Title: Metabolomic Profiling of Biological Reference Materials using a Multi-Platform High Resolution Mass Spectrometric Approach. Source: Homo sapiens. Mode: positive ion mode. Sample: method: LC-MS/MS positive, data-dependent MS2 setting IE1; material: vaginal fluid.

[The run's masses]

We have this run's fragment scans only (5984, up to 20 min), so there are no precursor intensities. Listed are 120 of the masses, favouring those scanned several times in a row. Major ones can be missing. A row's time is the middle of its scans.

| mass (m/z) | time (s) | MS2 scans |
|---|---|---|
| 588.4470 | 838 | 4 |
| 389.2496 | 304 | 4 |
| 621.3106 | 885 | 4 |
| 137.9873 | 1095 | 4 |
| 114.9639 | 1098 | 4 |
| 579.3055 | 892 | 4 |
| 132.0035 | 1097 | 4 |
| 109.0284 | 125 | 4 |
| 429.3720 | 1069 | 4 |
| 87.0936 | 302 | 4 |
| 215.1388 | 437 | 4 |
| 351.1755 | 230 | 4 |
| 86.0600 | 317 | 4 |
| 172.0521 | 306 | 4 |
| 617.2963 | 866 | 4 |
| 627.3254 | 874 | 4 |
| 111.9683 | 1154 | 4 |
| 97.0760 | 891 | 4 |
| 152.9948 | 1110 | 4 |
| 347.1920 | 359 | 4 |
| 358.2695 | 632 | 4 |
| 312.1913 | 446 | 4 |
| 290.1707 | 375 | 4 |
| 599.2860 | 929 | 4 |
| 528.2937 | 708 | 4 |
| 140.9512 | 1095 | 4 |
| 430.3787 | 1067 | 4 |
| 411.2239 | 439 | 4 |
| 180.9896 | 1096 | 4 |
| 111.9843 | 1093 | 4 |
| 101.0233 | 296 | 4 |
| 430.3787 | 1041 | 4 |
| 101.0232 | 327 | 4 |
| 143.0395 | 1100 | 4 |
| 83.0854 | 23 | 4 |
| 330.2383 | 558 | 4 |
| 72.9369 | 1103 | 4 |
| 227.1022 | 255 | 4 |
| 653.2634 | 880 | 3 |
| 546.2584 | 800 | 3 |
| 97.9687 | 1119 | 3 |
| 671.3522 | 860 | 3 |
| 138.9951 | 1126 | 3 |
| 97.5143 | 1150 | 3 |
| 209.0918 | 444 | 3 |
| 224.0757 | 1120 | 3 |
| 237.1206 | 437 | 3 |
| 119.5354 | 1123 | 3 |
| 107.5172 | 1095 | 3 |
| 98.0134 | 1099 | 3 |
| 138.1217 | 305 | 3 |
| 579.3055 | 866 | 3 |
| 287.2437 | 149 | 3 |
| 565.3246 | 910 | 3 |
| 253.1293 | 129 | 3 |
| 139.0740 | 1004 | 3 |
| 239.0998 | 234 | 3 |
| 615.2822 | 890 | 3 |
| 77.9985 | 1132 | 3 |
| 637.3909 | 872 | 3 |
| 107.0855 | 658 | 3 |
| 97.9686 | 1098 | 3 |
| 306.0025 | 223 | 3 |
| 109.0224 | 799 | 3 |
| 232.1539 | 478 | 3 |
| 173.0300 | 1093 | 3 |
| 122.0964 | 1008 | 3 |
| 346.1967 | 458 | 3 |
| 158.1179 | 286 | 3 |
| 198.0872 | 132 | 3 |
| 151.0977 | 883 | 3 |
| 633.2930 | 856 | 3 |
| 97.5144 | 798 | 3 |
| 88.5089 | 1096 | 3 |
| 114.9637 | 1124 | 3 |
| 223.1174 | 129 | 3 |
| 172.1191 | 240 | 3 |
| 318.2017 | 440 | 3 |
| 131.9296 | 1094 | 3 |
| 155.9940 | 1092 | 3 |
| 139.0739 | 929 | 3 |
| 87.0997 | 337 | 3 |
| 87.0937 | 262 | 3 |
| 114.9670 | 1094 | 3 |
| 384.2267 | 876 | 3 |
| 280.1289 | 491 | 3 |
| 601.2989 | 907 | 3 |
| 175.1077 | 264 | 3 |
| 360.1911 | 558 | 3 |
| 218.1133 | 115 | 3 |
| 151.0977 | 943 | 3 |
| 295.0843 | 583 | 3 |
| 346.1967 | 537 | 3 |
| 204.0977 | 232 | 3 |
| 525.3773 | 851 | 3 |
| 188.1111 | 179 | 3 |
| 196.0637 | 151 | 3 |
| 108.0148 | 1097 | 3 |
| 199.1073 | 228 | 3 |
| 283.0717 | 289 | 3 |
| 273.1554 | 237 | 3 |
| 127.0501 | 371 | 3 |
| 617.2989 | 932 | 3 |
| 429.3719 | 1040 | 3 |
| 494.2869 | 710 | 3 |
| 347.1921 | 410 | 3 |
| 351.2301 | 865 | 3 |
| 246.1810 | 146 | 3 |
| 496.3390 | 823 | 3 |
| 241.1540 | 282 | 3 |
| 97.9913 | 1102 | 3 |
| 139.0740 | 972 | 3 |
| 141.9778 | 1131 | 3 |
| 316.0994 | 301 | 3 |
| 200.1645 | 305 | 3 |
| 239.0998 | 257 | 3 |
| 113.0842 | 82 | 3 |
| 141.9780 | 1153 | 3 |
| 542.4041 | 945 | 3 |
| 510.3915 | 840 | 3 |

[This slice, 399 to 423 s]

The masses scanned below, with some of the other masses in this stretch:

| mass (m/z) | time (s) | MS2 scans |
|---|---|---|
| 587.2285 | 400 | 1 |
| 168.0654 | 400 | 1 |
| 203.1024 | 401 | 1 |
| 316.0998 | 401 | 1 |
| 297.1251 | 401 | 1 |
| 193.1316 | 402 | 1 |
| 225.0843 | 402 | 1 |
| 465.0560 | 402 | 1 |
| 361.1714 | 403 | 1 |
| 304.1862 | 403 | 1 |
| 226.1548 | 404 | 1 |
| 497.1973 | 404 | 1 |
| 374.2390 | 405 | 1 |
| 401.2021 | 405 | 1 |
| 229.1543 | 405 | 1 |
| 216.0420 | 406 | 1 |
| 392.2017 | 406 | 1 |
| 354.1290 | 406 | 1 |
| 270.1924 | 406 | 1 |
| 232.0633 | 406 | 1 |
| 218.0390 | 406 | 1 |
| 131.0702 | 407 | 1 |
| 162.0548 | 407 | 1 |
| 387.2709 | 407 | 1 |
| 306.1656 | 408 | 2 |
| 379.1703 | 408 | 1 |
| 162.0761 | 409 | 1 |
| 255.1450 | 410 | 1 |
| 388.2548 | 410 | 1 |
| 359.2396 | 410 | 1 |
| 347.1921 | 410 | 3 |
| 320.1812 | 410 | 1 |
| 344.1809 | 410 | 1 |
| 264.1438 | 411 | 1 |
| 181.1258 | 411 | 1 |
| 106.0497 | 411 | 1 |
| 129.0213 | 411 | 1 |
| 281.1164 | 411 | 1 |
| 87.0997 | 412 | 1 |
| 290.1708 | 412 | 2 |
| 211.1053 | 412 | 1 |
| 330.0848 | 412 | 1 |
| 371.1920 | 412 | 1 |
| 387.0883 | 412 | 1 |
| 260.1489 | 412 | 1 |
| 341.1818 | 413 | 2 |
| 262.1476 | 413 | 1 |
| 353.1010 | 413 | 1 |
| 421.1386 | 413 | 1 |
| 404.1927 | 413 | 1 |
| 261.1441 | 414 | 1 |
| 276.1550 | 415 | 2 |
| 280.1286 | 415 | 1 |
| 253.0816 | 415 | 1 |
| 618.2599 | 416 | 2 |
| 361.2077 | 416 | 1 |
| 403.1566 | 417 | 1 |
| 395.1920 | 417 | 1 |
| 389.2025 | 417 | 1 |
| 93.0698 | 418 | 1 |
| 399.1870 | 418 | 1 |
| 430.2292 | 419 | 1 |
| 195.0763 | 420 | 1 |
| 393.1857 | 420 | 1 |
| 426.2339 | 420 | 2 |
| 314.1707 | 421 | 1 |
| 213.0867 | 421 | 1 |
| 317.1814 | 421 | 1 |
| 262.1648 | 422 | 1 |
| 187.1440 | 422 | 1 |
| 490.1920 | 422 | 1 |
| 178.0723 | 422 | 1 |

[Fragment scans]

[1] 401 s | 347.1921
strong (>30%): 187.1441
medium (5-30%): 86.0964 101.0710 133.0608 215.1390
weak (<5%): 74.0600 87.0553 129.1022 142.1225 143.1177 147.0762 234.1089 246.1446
Likely formula C14H26N4O6 ([M+H]+, ion C14H27N4O6+). Class: Polypeptides.
Candidates for C14H26N4O6 [M+H]+, with the chance of each: Thr-Leu-Asn, CC(C)CC(NC(=O)C(N)C(C)O)C(=O)NC(CC(N)=O)C(=O)O (12%); Thr-Ile-Asn, CCC(C)C(NC(=O)C(N)C(C)O)C(=O)NC(CC(N)=O)C(=O)O (3%); not listed (85%)
Fragment ions: 86.0964 C5H12N+; 101.0710 C4H9N2O+; 133.0608 C4H9N2O3+; 187.1441 C9H19N2O2+; 215.1390 C10H19N2O3+

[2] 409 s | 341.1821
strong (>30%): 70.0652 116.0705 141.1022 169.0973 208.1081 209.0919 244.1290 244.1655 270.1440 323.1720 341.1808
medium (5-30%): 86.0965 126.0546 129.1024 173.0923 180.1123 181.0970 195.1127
Likely formula C15H24N4O5 ([M+H]+, ion C15H25N4O5+). Class: Polypeptides.
Candidates for C15H24N4O5 [M+H]+, with the chance of each: CC(N)C(=O)N1CCCC1C(=O)NCC(=O)N1CCCC1C(=O)O (22%); CC(NC(=O)C1CCCN1)C(=O)NCC(=O)N1CCCC1C(=O)O (in silico) (3%); not listed (75%)
Fragment ions: 70.0652 C4H8N+; 86.0965 C5H12N+; 116.0705 C5H10NO2+; 126.0546 C6H8NO2+; 129.1024 C6H13N2O+; 141.1022 C7H13N2O+; 169.0973 C8H13N2O2+; 173.0923 C7H13N2O3+; 180.1123 C9H14N3O+; 181.0970 C9H13N2O2+; 195.1127 C10H15N2O2+; 208.1081 C10H14N3O2+; 209.0919 C10H13N2O3+; 244.1290 C10H18N3O4+ (C5H7NO lost); 244.1655 C11H22N3O3+ (C4H3NO2 lost); 270.1440 C12H20N3O4+ (C3H5NO lost); 323.1720 C15H23N4O4+ (H2O lost); 341.1808 precursor

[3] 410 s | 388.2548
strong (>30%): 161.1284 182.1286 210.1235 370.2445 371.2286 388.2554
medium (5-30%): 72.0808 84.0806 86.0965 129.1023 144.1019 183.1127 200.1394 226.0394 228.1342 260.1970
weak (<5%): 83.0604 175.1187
Likely formula C17H33N5O5 ([M+H]+, ion C17H34N5O5+). Class: Polypeptides.
Candidates for C17H33N5O5 [M+H]+, with the chance of each: COC(=O)C(CCCCN)NC(=O)C(NC(=O)C(N)CCC(N)=O)C(C)C (in silico) (13%); not listed (87%)
Fragment ions: 72.0808 C4H10N+; 84.0806 C5H10N+; 86.0965 C5H12N+; 129.1023 C6H13N2O+; 144.1019 C7H14NO2+; 161.1284 C7H17N2O2+; 182.1286 C9H16N3O+; 183.1127 C9H15N2O2+; 200.1394 C9H18N3O2+; 210.1235 C10H16N3O2+; 228.1342 C10H18N3O3+; 260.1970 C12H26N3O3+; 370.2445 C17H32N5O4+ (H2O lost); 371.2286 C17H31N4O5+ (NH3 lost); 388.2554 precursor

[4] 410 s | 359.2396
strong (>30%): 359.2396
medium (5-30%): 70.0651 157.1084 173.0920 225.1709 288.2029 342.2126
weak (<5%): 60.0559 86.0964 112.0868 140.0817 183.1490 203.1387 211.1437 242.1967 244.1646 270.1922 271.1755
Likely formula C15H30N6O4 ([M+H]+, ion C15H31N6O4+). Class: Polypeptides.
Candidates for C15H30N6O4 [M+H]+, with the chance of each: Arg-Leu-Ala, CC(C)CC(NC(=O)C(N)CCCN=C(N)N)C(=O)NC(C)C(=O)O (16%); Arg-Ile-Ala, CCC(C)C(NC(=O)C(N)CCCN=C(N)N)C(=O)NC(C)C(=O)O (9%); not listed (75%)
Fragment ions: 70.0651 C4H8N+; 86.0964 C5H12N+; 112.0868 C5H10N3+; 140.0817 C6H10N3O+; 157.1084 C6H13N4O+; 173.0920 C7H13N2O3+; 183.1490 C10H19N2O+; 203.1387 C9H19N2O3+; 211.1437 C11H19N2O2+; 225.1709 C11H21N4O+; 242.1967 C11H24N5O+; 270.1922 C12H24N5O2+ (C3H7NO2 lost); 271.1755 C12H23N4O3+ (C3H8N2O lost); 288.2029 C12H26N5O3+ (C3H5NO lost); 342.2126 C15H28N5O4+ (NH3 lost); 359.2396 precursor

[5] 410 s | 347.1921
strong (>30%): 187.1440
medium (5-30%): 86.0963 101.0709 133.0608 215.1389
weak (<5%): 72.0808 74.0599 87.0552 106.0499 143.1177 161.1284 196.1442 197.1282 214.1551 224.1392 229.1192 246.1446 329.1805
Likely formula C14H26N4O6 ([M+H]+, ion C14H27N4O6+). Class: Polypeptides.
Candidates for C14H26N4O6 [M+H]+, with the chance of each: Thr-Leu-Asn, CC(C)CC(NC(=O)C(N)C(C)O)C(=O)NC(CC(N)=O)C(=O)O (12%); Thr-Ile-Asn, CCC(C)C(NC(=O)C(N)C(C)O)C(=O)NC(CC(N)=O)C(=O)O (3%); not listed (85%)
Fragment ions: 86.0963 C5H12N+; 101.0709 C4H9N2O+; 133.0608 C4H9N2O3+; 187.1440 C9H19N2O2+; 215.1389 C10H19N2O3+; 246.1446 C10H20N3O4+

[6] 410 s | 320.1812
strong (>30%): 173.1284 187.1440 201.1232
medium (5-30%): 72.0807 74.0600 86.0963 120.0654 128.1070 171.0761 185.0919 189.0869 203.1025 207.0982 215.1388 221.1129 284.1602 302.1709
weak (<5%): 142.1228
Likely formula C13H25N3O6 ([M+H]+, ion C13H26N3O6+).
Candidates for C13H25N3O6 [M+H]+, with the chance of each: Thr-Leu-Ser, CC(C)CC(NC(=O)C(N)C(C)O)C(=O)NC(CO)C(=O)O (6%); Ser-Leu-Thr, CC(C)CC(NC(=O)C(N)CO)C(=O)NC(C(=O)O)C(C)O (4%); not listed (90%)
Fragment ions: 72.0807 C4H10N+; 74.0600 C3H8NO+; 86.0963 C5H12N+; 120.0654 C4H10NO3+; 128.1070 C7H14NO+; 142.1228 C8H16NO+; 171.0761 C7H11N2O3+; 173.1284 C8H17N2O2+; 185.0919 C8H13N2O3+; 187.1440 C9H19N2O2+; 189.0869 C7H13N2O4+; 201.1232 C9H17N2O3+; 203.1025 C8H15N2O4+; 207.0982 C7H15N2O5+; 215.1388 C10H19N2O3+; 221.1129 C8H17N2O5+ (C5H9NO lost); 284.1602 C13H22N3O4+ (2 H2O lost); 302.1709 C13H24N3O5+ (H2O lost)

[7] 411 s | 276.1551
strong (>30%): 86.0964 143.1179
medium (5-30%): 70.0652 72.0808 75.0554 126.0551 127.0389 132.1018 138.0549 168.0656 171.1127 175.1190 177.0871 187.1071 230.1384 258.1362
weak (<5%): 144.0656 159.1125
Likely formula C11H21N3O5 ([M+H]+, ion C11H22N3O5+).
Fragment ions: 70.0652 C4H8N+; 72.0808 C4H10N+; 75.0554 C2H7N2O+; 86.0964 C5H12N+; 126.0551 C6H8NO2+; 127.0389 C6H7O3+; 132.1018 C6H14NO2+; 138.0549 C7H8NO2+; 143.1179 C7H15N2O+; 159.1125 C7H15N2O2+; 168.0656 C8H10NO3+; 171.1127 C8H15N2O2+; 177.0871 C6H13N2O4+ (C5H9NO lost); 187.1071 C8H15N2O3+ (C3H7NO2 lost)

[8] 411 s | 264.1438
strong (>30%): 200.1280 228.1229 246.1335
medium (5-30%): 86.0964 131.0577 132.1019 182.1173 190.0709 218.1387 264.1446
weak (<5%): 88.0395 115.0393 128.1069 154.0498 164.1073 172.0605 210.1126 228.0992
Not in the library, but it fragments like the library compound (CC(C)CC(NC(C=O)C(O)C(O)C(O)CO)C(=O)O) offset by -30.0106 = -CH2O. Ion C11H22NO6+, neutral C11H21NO6. Treat the relationship as a lead only.
Fragment ions: 86.0964 C5H12N+; 88.0395 C3H6NO2+; 128.1069 C7H14NO+; 132.1019 C6H14NO2+; 164.1073 C10H14NO+; 182.1173 C10H16NO2+; 190.0709 C7H12NO5+ (C4H10O lost); 200.1280 C10H18NO3+ (CH2O2 + H2O lost); 210.1126 C11H16NO3+ (3 H2O lost); 218.1387 C10H20NO4+ (CH2O2 lost); 228.1229 C11H18NO4+ (2 H2O lost); 246.1335 C11H20NO5+ (H2O lost); 264.1446 precursor

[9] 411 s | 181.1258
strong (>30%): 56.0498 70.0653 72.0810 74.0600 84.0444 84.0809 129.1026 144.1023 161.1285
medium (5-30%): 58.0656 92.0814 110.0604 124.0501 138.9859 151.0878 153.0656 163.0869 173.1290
No formula scored well. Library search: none.

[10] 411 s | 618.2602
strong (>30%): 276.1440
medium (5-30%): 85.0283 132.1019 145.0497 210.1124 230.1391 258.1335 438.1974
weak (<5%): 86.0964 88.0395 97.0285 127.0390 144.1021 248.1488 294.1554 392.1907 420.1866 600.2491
Likely formula C24H43NO17 ([M+H]+, ion C24H44NO17+).
Fragment ions: 85.0283 C4H5O2+; 86.0964 C5H12N+; 132.1019 C6H14NO2+; 145.0497 C6H9O4+; 210.1124 C11H16NO3+; 230.1391 C11H20NO4+; 248.1488 C11H22NO5+; 258.1335 C12H20NO5+; 276.1440 C12H22NO6+; 438.1974 C18H32NO11+

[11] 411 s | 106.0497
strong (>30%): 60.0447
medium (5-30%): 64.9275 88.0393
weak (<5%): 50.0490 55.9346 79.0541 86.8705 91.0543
The ion is C3H8NO3+. Class: Carboxylic acids and derivatives. May be an in-source fragment.
Fragment ions: 60.0447 C2H6NO+ (CH2O2 lost); 88.0393 C3H6NO2+ (H2O lost)

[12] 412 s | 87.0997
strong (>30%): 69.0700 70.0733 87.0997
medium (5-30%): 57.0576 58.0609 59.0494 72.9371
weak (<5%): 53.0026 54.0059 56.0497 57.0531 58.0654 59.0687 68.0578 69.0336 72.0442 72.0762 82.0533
Mass differences fit NH3 to 70.0733. No formula scored well. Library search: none.

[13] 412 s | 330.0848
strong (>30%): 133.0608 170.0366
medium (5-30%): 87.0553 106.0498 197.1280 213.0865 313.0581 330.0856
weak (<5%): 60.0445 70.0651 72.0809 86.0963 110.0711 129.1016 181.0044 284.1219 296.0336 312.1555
Likely formula C13H16ClN3O5 ([M+H]+, ion C13H17ClN3O5+).
Candidates for C13H16ClN3O5 [M+H]+, with the chance of each: NC(=O)CC(NC(=O)C(N)Cc1ccc(O)c(Cl)c1)C(=O)O (in silico) (24%); not listed (76%)
Fragment ions: 72.0809 C4H10N+; 86.0963 C5H12N+; 87.0553 C3H7N2O+; 106.0498 C3H8NO3+; 133.0608 C4H9N2O3+; 170.0366 C8H9ClNO+; 197.1280 C10H17N2O2+; 213.0865 C9H13N2O4+; 313.0581 C13H14ClN2O5+ (NH3 lost); 330.0856 precursor

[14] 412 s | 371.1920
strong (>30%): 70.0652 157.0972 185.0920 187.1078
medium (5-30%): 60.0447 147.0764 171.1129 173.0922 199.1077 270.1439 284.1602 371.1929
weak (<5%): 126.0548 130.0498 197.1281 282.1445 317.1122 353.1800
Likely formula C16H26N4O6 ([M+H]+, ion C16H27N4O6+).
Candidates for C16H26N4O6 [M+H]+, with the chance of each: CC(NC(=O)C1CCCN1C(=O)C1CCCN1C(=O)C(N)CO)C(=O)O (in silico) (20%); not listed (80%)
Fragment ions: 60.0447 C2H6NO+; 70.0652 C4H8N+; 130.0498 C5H8NO3+; 147.0764 C5H11N2O3+; 157.0972 C7H13N2O2+; 171.1129 C8H15N2O2+; 173.0922 C7H13N2O3+; 185.0920 C8H13N2O3+; 187.1078 C8H15N2O3+; 199.1077 C9H15N2O3+; 270.1439 C12H20N3O4+; 282.1445 C13H20N3O4+ (C3H7NO2 lost); 284.1602 C13H22N3O4+ (C3H5NO2 lost); 371.1929 precursor

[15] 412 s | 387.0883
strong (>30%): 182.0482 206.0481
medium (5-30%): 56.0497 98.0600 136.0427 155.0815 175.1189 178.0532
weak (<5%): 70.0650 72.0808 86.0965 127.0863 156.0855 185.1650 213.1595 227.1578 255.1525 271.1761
Low-mass fragments fit 155.0815 C7H11N2O2+, 98.0600 C5H8NO+, 56.0497 C3H6N+. Tentative formulas, best first: C12H23N2O8S2+, score 0.31. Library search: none.

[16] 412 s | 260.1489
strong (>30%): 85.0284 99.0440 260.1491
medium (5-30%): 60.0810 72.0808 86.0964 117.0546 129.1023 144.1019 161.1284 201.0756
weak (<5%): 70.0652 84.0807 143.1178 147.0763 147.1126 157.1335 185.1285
Fragments are those of a acylcarnitine. Mass fits CAR 5:1;O, C12H21NO5, as [M+H]+. The places of the oxygens and of any double bond are not determined.
Fragment ions: 60.0810 C3H10N+; 72.0808 C4H10N+; 84.0807 C5H10N+; 85.0284 C4H5O2+; 86.0964 C5H12N+; 99.0440 C5H7O2+; 117.0546 C5H9O3+; 144.1019 C7H14NO2+; 201.0756 C9H13O5+ (C3H9N lost); 260.1491 precursor

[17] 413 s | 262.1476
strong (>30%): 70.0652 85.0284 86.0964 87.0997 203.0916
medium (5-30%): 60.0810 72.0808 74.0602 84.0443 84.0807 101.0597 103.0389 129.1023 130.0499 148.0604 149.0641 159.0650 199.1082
Tentatively Leu-Glu, CC(C)CC(N)C(=O)NC(CCC(=O)O)C(=O)O or a related isomer (C11H20N2O5, [M+H]+). What was isolated is the M+1 isotope of that ion.

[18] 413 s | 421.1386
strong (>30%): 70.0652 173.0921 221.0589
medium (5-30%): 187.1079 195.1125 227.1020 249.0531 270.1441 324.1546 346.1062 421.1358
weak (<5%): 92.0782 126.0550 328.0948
Mass differences fit C2H5NO2 to 346.1062. Low-mass fragments fit 173.0921 C7H13N2O3+, 70.0652 C4H8N+. Commonly read as 70.0652 (proline immonium), though other structures fit. Tentative formulas, best first: C15H25N4O8S+, score 0.22. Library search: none.

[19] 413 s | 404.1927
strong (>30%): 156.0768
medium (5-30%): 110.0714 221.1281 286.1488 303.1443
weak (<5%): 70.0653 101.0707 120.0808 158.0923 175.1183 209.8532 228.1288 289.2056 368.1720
Likely formula C19H25N5O5 ([M+H]+, ion C19H26N5O5+).
Candidates for C19H25N5O5 [M+H]+, with the chance of each: CC(O)C(N)C(=O)NC(Cc1ccccc1)C(=O)NC(Cc1cnc[nH]1)C(=O)O (8%); NC(CCO)C(=O)NC(Cc1ccccc1)C(=O)NC(Cc1cnc[nH]1)C(=O)O (in silico) (4%); NC(Cc1ccccc1)C(=O)NC(CCO)C(=O)NC(Cc1cnc[nH]1)C(=O)O (in silico) (3%); not listed (85%)
Fragment ions: 110.0714 C5H8N3+; 156.0768 C6H10N3O2+; 221.1281 C12H17N2O2+; 303.1443 C15H19N4O3+

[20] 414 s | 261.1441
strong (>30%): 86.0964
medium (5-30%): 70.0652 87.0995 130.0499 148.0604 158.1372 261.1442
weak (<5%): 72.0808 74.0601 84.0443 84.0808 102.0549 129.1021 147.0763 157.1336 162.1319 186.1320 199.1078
Neutral formula C11H20N2O5 ([M+H]+); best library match Leu-Glu, SMILES CC(C)CC(N)C(=O)NC(CCC(=O)O)C(=O)O. Stereochemistry is not determined. Belongs to Organic acids and derivatives > Carboxylic acids and derivatives.
Fragment ions: 70.0652 C4H8N+; 72.0808 C4H10N+; 84.0443 C4H6NO+; 84.0808 C5H10N+; 86.0964 C5H12N+; 102.0549 C4H8NO2+; 129.1021 C6H13N2O+; 130.0499 C5H8NO3+; 147.0763 C5H11N2O3+; 148.0604 C5H10NO4+; 261.1442 precursor

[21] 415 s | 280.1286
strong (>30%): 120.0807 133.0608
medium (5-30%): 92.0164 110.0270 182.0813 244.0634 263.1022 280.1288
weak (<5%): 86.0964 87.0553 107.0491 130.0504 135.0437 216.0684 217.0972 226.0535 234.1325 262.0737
Tentatively Phe-Asn, NC(=O)CC(NC(=O)C(N)Cc1ccccc1)C(=O)O or a related isomer (C13H17N3O4, [M+H]+). Class: Carboxylic acids and derivatives.
Fragment ions: 107.0491 C7H7O+; 120.0807 C8H10N+; 133.0608 C4H9N2O3+; 182.0813 C9H12NO3+ (C4H6N2O lost); 263.1022 C13H15N2O4+ (NH3 lost); 280.1288 precursor

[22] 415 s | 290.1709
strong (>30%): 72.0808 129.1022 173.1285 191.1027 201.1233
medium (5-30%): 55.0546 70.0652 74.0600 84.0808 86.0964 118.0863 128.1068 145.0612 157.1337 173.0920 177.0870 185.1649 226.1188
Likely formula C12H23N3O5 ([M+H]+, ion C12H24N3O5+).
Fragment ions: 55.0546 C4H7+; 70.0652 C4H8N+; 72.0808 C4H10N+; 74.0600 C3H8NO+; 84.0808 C5H10N+; 86.0964 C5H12N+; 118.0863 C5H12NO2+; 128.1068 C7H14NO+; 129.1022 C6H13N2O+; 145.0612 C5H9N2O3+; 157.1337 C8H17N2O+; 173.0920 C7H13N2O3+; 173.1285 C8H17N2O2+; 177.0870 C6H13N2O4+; 185.1649 C10H21N2O+; 191.1027 C7H15N2O4+ (C5H9NO lost); 201.1233 C9H17N2O3+ (C3H7NO2 lost); 226.1188 C10H16N3O3+

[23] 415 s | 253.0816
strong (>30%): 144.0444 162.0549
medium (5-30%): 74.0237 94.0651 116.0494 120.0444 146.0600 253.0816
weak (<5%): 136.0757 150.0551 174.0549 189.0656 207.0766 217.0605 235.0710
Likely formula C11H12N2O5 ([M+H]+, ion C11H13N2O5+).
Candidates for C11H12N2O5 [M+H]+, with the chance of each: NC(CC(=O)Nc1ccccc1C(=O)O)C(=O)O (in silico) (11%); 2-[(2-aminobenzoyl)amino]butanedioic acid, Nc1ccccc1C(=O)NC(CC(=O)O)C(=O)O (11%); 2-amino-4-[2-(carboxyamino)phenyl]-4-oxobutanoic acid, NC(CC(=O)c1ccccc1NC(=O)O)C(=O)O (4%); not listed (74%)
Fragment ions: 74.0237 C2H4NO2+; 94.0651 C6H8N+; 116.0494 C8H6N+; 120.0444 C7H6NO+; 144.0444 C9H6NO+; 146.0600 C9H8NO+; 162.0549 C9H8NO2+ (C2H5NO3 lost); 217.0605 C11H9N2O3+ (2 H2O lost); 253.0816 precursor

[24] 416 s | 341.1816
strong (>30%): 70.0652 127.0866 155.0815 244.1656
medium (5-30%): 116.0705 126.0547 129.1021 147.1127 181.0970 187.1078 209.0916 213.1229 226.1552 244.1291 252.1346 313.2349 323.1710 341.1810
Likely formula C15H24N4O5 ([M+H]+, ion C15H25N4O5+). Class: Polypeptides.
Fragment ions: 70.0652 C4H8N+; 116.0705 C5H10NO2+; 126.0547 C6H8NO2+; 127.0866 C6H11N2O+; 129.1021 C6H13N2O+; 147.1127 C6H15N2O2+; 155.0815 C7H11N2O2+; 181.0970 C9H13N2O2+; 187.1078 C8H15N2O3+; 209.0916 C10H13N2O3+; 213.1229 C10H17N2O3+; 226.1552 C11H20N3O2+; 244.1291 C10H18N3O4+ (C5H7NO lost); 244.1656 C11H22N3O3+ (C4H3NO2 lost); 252.1346 C12H18N3O3+ (C3H7NO2 lost); 323.1710 C15H23N4O4+ (H2O lost); 341.1810 precursor

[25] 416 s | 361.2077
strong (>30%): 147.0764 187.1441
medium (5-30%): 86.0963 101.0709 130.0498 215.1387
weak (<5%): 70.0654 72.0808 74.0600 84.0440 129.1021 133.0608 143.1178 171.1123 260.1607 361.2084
Likely formula C15H28N4O6 ([M+H]+, ion C15H29N4O6+).
Fragment ions: 86.0963 C5H12N+; 101.0709 C4H9N2O+; 130.0498 C5H8NO3+; 147.0764 C5H11N2O3+; 187.1441 C9H19N2O2+; 215.1387 C10H19N2O3+; 260.1607 C11H22N3O4+; 361.2084 precursor

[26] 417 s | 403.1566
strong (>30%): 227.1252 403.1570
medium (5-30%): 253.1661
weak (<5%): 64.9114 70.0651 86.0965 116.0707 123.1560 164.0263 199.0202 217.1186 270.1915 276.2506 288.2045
Mass differences fit C6H8O6 to 227.1252. No formula scored well. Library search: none.

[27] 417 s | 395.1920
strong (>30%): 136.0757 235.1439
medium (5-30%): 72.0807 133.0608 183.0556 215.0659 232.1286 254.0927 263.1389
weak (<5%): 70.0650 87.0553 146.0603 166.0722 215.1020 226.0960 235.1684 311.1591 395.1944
Tentatively Tyr-Val-Asn, CC(C)C(NC(=O)C(N)Cc1ccc(O)cc1)C(=O)NC(CC(N)=O)C(=O)O or a related isomer (C18H26N4O6, [M+H]+).
Fragment ions: 72.0807 C4H10N+; 133.0608 C4H9N2O3+; 136.0757 C8H10NO+; 183.0556 C11H7N2O+; 215.0659 C8H11N2O5+; 232.1286 C9H18N3O4+; 235.1439 C13H19N2O2+; 263.1389 C14H19N2O3+; 395.1944 precursor

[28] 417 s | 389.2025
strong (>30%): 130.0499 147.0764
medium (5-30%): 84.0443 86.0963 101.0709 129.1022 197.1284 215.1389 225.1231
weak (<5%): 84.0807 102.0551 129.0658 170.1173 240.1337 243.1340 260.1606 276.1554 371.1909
Likely formula C16H28N4O7 ([M+H]+, ion C16H29N4O7+). Class: Polypeptides.
Candidates for C16H28N4O7 [M+H]+, with the chance of each: Glu-Leu-Gln, CC(C)CC(NC(=O)C(N)CCC(=O)O)C(=O)NC(CCC(N)=O)C(=O)O (15%); not listed (85%)
Fragment ions: 84.0443 C4H6NO+; 86.0963 C5H12N+; 101.0709 C4H9N2O+; 102.0551 C4H8NO2+; 129.1022 C6H13N2O+; 130.0499 C5H8NO3+; 147.0764 C5H11N2O3+; 197.1284 C10H17N2O2+; 215.1389 C10H19N2O3+; 225.1231 C11H17N2O3+; 243.1340 C11H19N2O4+

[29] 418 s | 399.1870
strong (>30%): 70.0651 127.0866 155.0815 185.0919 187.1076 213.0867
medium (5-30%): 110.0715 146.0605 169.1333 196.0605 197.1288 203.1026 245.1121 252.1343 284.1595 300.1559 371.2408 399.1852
Low-mass fragments fit 169.1333 C9H17N2O+, 155.0815 C7H11N2O2+, 127.0866 C6H11N2O+, 110.0715 C5H8N3+, 70.0651 C4H8N+. Commonly read as 70.0651 (proline immonium), though other structures fit. Tentative formulas, best first: C17H27N4O7+, score 0.29. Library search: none.

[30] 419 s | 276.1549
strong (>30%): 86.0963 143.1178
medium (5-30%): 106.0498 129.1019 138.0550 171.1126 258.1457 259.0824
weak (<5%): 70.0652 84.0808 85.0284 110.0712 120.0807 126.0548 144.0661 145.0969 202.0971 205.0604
Likely formula C11H21N3O5 ([M+H]+, ion C11H22N3O5+).
Candidates for C11H21N3O5 [M+H]+, with the chance of each: Gly-Leu-Ser, CC(C)CC(NC(=O)CN)C(=O)NC(CO)C(=O)O (15%); not listed (85%)
Fragment ions: 70.0652 C4H8N+; 84.0808 C5H10N+; 86.0963 C5H12N+; 106.0498 C3H8NO3+; 126.0548 C6H8NO2+; 129.1019 C6H13N2O+; 138.0550 C7H8NO2+; 143.1178 C7H15N2O+; 171.1126 C8H15N2O2+; 258.1457 C11H20N3O4+ (H2O lost)

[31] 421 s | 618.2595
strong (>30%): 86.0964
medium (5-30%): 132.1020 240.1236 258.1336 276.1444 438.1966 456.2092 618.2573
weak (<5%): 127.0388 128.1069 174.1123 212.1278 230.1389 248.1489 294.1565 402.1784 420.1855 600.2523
Likely formula C24H43NO17 ([M+H]+, ion C24H44NO17+).
Fragment ions: 86.0964 C5H12N+; 132.1020 C6H14NO2+; 240.1236 C12H18NO4+; 248.1489 C11H22NO5+; 258.1336 C12H20NO5+; 276.1444 C12H22NO6+; 438.1966 C18H32NO11+; 456.2092 C18H34NO12+; 618.2573 precursor

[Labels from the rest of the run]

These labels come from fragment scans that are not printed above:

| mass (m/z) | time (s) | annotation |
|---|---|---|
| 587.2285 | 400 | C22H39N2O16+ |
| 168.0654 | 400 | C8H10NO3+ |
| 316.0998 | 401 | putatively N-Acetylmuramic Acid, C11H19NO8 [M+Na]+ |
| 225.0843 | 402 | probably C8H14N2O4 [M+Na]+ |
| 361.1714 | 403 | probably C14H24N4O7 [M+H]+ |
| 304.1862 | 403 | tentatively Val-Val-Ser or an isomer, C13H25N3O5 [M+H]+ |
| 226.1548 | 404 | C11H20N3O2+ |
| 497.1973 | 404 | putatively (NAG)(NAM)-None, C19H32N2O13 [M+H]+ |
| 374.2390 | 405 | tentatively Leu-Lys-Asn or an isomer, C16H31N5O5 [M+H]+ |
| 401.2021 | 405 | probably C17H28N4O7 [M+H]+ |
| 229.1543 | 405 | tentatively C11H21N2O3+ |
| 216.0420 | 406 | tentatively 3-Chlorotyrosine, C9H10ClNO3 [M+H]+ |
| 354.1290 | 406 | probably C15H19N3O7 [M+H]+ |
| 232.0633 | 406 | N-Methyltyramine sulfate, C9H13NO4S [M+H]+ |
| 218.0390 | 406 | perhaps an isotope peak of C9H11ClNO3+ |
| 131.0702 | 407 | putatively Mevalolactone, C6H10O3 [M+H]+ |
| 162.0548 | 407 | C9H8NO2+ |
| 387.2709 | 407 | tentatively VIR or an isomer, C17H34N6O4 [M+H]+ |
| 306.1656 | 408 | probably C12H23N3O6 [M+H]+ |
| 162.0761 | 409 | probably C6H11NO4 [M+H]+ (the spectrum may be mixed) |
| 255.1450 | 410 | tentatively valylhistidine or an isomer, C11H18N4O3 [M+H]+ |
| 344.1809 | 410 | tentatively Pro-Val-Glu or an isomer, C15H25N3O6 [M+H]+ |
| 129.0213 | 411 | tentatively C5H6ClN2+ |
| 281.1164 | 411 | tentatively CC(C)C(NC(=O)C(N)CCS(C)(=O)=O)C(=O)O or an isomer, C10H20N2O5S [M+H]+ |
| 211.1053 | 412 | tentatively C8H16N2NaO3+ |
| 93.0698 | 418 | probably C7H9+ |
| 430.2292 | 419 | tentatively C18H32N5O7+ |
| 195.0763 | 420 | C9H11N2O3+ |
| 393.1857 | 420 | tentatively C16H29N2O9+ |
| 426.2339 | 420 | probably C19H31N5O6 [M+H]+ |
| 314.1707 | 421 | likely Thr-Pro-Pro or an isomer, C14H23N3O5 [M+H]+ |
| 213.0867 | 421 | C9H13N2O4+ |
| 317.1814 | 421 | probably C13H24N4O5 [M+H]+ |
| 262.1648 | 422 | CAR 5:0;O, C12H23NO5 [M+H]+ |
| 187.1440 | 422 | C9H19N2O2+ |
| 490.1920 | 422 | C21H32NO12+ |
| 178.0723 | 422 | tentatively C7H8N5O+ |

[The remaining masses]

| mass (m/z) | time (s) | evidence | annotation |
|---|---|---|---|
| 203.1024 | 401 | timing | probably [M+H]+ of the molecule that gives 225.0843 (C8H14N2O4) |
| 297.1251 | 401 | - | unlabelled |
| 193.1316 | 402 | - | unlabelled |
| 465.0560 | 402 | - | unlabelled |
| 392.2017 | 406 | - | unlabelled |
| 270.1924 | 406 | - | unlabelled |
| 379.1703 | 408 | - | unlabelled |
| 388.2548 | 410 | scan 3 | probably C17H33N5O5 [M+H]+ |
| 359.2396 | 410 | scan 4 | probably C15H30N6O4 [M+H]+ |
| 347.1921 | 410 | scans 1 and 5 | probably C14H26N4O6 [M+H]+ |
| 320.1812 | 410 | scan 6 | probably C13H25N3O6 [M+H]+ |
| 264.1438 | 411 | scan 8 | C11H22NO6+ |
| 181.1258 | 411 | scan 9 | unlabelled |
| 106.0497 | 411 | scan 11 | C3H8NO3+ |
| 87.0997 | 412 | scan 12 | unlabelled |
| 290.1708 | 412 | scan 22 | probably C12H23N3O5 [M+H]+ |
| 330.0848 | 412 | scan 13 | probably C13H16ClN3O5 [M+H]+ |
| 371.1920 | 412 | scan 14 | probably C16H26N4O6 [M+H]+ |
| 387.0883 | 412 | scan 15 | unlabelled |
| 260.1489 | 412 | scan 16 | CAR 5:1;O, C12H21NO5 [M+H]+ |
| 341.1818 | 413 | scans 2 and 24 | probably C15H24N4O5 [M+H]+ |
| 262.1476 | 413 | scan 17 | perhaps an isotope peak of C11H21N2O5+ |
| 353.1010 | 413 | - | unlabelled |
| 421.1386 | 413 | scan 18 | unlabelled |
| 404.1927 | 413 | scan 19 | probably C19H25N5O5 [M+H]+ |
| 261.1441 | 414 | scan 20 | putatively Leu-Glu or an isomer, C11H20N2O5 [M+H]+ |
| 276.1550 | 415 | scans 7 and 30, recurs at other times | probably C11H21N3O5 [M+H]+ (perhaps background, or a peak's tail) |
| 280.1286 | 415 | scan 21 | tentatively Phe-Asn or an isomer, C13H17N3O4 [M+H]+ |
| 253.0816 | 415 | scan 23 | probably C11H12N2O5 [M+H]+ |
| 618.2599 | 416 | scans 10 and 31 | probably C24H43NO17 [M+H]+ |
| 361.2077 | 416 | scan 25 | probably C15H28N4O6 [M+H]+ |
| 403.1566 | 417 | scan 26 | unlabelled |
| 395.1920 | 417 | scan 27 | tentatively Tyr-Val-Asn or an isomer, C18H26N4O6 [M+H]+ |
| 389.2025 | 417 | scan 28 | probably C16H28N4O7 [M+H]+ |
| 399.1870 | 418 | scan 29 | unlabelled |

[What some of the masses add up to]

- At 402 s, 2 masses probably come from one molecule, C8H14N2O4: 225.0843 [M+Na]+ and 203.1024 [M+H]+.